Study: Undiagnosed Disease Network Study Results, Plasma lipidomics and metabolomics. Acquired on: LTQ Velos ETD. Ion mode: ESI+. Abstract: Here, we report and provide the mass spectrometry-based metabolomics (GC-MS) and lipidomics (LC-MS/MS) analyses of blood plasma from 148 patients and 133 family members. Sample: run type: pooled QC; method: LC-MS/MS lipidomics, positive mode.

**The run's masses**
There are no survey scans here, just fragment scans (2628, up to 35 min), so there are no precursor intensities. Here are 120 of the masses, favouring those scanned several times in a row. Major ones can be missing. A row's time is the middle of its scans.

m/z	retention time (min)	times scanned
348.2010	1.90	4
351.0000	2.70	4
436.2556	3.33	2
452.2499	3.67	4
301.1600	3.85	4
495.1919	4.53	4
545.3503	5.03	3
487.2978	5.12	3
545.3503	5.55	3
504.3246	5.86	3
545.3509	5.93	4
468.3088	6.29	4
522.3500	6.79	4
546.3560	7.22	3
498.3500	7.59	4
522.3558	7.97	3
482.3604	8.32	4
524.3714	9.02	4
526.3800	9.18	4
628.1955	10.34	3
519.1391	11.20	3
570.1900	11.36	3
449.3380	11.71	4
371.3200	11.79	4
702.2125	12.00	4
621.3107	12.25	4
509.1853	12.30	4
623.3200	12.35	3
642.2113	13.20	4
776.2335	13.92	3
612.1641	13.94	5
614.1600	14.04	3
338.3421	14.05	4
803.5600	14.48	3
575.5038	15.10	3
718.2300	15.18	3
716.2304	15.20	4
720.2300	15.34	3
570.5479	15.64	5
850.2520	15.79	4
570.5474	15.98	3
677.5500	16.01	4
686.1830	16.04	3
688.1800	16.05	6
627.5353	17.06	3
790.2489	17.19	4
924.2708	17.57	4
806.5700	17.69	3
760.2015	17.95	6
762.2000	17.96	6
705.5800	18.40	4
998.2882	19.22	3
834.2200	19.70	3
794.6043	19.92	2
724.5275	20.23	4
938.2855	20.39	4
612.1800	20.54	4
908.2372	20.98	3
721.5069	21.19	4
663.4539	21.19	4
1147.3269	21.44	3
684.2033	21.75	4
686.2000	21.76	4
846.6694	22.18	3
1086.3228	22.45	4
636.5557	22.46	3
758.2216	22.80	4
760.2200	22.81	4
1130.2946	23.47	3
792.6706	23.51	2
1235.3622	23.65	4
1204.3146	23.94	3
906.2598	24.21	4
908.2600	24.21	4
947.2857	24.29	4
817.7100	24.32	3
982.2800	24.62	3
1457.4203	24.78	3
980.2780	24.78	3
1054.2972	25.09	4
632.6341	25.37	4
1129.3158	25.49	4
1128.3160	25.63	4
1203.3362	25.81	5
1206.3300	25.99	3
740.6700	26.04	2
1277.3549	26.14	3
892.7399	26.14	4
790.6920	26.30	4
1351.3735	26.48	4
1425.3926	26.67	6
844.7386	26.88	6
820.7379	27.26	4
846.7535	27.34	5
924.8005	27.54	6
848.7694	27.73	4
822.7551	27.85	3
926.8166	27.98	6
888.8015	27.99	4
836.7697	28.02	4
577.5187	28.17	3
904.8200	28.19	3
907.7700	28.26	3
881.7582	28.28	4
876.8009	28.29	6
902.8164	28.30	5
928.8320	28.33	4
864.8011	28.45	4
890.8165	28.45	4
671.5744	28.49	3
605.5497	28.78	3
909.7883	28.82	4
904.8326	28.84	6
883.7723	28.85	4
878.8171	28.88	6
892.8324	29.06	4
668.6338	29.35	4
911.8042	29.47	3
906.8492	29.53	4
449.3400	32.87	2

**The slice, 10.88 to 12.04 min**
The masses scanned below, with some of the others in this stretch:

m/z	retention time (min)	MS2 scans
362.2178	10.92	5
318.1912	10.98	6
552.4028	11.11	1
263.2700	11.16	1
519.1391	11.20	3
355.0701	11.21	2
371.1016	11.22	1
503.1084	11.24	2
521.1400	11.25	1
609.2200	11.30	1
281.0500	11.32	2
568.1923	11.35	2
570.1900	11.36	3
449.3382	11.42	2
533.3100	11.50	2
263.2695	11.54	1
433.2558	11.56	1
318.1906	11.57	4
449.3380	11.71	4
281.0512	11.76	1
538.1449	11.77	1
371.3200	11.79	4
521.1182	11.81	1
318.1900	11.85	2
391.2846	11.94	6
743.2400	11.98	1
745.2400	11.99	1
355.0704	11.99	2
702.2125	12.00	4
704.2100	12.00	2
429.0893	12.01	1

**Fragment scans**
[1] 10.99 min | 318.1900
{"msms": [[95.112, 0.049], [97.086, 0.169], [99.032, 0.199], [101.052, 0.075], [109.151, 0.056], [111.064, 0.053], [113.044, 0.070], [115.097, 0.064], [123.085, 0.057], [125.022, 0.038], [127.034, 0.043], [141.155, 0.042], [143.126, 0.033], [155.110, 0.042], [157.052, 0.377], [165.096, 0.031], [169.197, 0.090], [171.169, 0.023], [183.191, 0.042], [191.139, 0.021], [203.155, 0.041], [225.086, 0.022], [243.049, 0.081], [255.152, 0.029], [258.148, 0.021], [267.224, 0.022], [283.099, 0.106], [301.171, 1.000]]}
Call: The ion is C15H28NO6+. This scan alone may not settle the call.

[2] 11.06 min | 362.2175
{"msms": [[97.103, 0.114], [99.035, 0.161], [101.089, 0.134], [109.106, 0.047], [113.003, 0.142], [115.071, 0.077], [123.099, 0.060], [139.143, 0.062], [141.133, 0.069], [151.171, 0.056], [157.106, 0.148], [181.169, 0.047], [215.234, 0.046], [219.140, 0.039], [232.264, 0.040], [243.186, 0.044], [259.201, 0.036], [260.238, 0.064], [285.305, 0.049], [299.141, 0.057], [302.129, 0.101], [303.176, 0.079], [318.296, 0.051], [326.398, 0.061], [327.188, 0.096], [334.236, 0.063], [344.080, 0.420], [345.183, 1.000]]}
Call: The ion is C17H32NO7+. This scan alone may not settle the call.

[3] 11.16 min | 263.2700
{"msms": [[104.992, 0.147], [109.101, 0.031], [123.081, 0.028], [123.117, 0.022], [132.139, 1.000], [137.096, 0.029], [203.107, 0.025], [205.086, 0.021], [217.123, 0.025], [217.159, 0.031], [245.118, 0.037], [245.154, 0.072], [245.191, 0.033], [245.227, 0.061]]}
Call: Tentative composition C14H35N2O2+.
Peak formulas, by exact mass:
132.139 C7H18NO+

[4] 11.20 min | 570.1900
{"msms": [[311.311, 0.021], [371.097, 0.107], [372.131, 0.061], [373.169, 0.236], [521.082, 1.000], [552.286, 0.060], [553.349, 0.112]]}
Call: Tentative composition C28H32N3O8S+. Much of the strong signal is not assigned to this ion.

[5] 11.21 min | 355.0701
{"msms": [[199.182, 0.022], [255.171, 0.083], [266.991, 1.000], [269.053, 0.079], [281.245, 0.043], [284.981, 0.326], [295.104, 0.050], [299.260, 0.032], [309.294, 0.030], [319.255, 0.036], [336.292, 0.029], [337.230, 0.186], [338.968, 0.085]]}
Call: Likely siloxane background ion. This scan alone may not settle the call.

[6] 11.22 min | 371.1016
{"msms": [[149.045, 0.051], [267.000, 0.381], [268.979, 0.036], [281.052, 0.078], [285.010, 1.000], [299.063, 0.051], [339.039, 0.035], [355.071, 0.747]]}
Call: Likely siloxane background ion. This scan alone may not settle the call.

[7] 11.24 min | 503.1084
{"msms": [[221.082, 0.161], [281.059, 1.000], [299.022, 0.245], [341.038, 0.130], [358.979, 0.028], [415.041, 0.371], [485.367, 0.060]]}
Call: Tentative composition C19H22Cl2N8NaO3+. This scan alone may not settle the call.
Peak formulas, by exact mass:
341.038 C12H9ClN7NaO2+•

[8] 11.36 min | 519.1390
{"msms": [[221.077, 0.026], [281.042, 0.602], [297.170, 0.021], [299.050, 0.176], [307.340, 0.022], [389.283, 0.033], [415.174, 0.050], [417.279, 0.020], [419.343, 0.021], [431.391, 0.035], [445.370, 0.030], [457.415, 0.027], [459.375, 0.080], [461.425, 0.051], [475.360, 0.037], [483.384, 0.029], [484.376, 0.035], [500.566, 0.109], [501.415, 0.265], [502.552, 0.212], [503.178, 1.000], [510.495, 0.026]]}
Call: Likely siloxane background ion. This scan alone may not settle the call.

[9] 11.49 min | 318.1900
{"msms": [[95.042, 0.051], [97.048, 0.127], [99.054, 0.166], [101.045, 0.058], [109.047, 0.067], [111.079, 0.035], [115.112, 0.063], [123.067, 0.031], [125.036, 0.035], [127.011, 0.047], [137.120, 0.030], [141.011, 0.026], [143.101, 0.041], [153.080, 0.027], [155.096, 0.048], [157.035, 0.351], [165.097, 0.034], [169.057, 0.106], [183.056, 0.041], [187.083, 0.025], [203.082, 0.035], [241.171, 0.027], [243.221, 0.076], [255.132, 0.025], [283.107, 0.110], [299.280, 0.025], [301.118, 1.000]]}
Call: The ion is C15H28NO6+. This scan alone may not settle the call. Much of the strong signal is not assigned to this ion.

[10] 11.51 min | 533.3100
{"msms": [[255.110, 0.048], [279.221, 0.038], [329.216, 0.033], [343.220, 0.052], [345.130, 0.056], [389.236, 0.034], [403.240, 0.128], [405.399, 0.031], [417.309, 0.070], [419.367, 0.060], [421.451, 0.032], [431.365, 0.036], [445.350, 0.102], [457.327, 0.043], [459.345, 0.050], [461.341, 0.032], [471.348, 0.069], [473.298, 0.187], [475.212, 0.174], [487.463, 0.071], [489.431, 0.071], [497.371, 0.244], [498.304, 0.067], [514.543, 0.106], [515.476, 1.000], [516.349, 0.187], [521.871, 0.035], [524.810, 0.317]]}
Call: Tentative composition C28H46NaO8+. This scan alone may not settle the call.

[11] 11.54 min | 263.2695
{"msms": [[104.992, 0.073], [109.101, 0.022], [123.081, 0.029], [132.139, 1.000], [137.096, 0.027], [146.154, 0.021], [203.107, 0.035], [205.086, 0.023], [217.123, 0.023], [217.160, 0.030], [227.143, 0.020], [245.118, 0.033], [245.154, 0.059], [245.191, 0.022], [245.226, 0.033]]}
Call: Tentative composition C14H35N2O2+.
Peak formulas, by exact mass:
132.139 C7H18NO+

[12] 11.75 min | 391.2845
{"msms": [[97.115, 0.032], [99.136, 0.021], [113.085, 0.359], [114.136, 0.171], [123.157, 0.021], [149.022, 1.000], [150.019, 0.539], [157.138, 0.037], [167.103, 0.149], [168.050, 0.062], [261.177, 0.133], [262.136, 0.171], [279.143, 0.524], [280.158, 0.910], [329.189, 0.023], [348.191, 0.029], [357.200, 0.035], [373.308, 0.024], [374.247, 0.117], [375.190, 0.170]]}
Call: Tentative composition C24H39O4+. Much of the strong signal is not assigned to this ion.

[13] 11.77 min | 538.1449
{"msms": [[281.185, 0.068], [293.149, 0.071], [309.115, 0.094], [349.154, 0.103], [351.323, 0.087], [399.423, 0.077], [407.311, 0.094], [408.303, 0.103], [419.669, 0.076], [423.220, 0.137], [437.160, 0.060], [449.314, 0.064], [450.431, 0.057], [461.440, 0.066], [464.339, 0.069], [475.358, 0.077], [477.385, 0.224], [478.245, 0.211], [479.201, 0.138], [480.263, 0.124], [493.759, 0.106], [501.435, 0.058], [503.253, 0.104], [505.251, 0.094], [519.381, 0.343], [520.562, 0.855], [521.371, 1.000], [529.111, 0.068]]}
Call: Likely siloxane background ion. This scan alone may not settle the call.

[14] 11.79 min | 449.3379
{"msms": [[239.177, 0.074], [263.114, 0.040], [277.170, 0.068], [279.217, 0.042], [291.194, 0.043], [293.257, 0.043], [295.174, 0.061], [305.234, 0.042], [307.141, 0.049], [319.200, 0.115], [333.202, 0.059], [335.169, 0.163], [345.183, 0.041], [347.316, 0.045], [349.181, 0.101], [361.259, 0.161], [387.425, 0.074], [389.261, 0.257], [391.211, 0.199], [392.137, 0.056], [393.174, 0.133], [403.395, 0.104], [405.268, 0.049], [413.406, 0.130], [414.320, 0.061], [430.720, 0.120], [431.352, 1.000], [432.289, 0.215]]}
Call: Tentative composition C26H45N2O4+. This scan alone may not settle the call.

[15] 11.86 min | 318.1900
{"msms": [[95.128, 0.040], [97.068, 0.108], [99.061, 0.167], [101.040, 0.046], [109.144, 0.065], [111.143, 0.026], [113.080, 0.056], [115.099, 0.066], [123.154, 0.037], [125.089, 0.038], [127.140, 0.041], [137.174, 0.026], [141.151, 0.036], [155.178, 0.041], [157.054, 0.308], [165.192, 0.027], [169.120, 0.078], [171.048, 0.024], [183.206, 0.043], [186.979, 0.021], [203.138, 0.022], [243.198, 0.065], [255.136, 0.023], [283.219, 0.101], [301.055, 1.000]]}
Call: The ion is C15H28NO6+. This scan alone may not settle the call. Much of the strong signal is not assigned to this ion.

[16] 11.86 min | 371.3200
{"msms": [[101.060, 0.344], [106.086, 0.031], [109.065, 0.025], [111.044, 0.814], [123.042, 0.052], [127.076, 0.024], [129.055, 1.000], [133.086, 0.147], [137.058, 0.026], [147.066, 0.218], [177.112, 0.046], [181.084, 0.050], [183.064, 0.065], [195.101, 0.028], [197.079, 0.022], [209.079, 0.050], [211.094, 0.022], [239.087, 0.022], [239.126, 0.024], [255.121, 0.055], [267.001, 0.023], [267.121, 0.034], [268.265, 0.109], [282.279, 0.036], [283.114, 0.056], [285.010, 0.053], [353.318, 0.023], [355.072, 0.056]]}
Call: Likely siloxane background ion. This scan alone may not settle the call.

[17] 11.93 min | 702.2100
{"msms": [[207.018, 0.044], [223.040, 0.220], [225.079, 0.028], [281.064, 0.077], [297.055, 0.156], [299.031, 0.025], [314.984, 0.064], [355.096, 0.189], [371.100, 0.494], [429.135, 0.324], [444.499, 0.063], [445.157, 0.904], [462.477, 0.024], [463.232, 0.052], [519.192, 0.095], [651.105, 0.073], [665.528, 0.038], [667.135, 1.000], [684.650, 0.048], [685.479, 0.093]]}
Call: Likely siloxane background ion. This scan alone may not settle the call.

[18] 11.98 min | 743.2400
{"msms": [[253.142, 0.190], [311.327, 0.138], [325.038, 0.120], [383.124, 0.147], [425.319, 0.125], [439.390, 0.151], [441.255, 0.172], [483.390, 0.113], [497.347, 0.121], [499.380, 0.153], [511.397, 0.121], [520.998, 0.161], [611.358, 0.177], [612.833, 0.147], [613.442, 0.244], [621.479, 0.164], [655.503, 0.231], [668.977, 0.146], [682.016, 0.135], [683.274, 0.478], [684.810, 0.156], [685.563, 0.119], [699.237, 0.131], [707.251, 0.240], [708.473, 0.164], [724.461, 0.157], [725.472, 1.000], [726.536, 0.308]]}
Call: Tentative composition C33H43O19+. This scan alone may not settle the call.

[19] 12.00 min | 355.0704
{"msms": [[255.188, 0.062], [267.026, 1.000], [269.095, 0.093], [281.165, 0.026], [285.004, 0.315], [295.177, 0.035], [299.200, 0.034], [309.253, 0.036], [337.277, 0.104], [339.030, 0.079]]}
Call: Likely inorganic or metal-containing ion. This scan alone may not settle the call.

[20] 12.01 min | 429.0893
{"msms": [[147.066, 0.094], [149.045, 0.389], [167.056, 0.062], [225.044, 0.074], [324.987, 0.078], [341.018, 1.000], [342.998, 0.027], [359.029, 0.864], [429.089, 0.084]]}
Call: Likely siloxane background ion.

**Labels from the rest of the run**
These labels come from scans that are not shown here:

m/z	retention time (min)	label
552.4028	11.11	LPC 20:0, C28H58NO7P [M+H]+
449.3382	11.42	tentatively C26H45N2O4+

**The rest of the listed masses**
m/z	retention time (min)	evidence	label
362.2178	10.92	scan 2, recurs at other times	probably C17H32NO7+ (perhaps background, or a peak's tail)
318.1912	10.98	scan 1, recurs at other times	probably C15H28NO6+ (perhaps background, or a peak's tail)
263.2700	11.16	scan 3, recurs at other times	tentatively C14H35N2O2+ (perhaps background, or a peak's tail)
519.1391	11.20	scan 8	probably a siloxane background ion
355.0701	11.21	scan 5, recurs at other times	probably a siloxane background ion (perhaps background, or a peak's tail)
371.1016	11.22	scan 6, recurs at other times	probably a siloxane background ion (perhaps background, or a peak's tail)
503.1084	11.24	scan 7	tentatively C19H22Cl2N8NaO3+
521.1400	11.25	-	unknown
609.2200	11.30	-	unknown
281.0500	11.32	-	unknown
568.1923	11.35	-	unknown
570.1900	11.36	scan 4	tentatively C28H32N3O8S+ (the spectrum may be mixed)
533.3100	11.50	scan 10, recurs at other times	tentatively C28H46NaO8+ (perhaps background, or a peak's tail)
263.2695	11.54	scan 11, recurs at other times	tentatively C14H35N2O2+ (perhaps background, or a peak's tail)
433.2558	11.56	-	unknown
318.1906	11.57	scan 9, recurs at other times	probably C15H28NO6+ (the spectrum may be mixed) (perhaps background, or a peak's tail)
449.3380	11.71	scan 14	tentatively C26H45N2O4+
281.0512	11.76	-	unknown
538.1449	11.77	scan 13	probably a siloxane background ion
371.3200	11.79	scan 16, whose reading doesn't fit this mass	unknown
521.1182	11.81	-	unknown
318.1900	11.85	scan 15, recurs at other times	probably C15H28NO6+ (the spectrum may be mixed) (perhaps background, or a peak's tail)
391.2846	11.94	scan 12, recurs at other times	tentatively C24H39O4+ (the spectrum may be mixed) (perhaps background, or a peak's tail)
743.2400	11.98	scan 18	tentatively C33H43O19+
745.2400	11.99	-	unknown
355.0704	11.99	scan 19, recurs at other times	probably an inorganic or metal-containing ion (perhaps background, or a peak's tail)
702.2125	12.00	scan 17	probably a siloxane background ion
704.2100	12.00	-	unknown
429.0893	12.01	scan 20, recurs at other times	probably a siloxane background ion (perhaps background, or a peak's tail)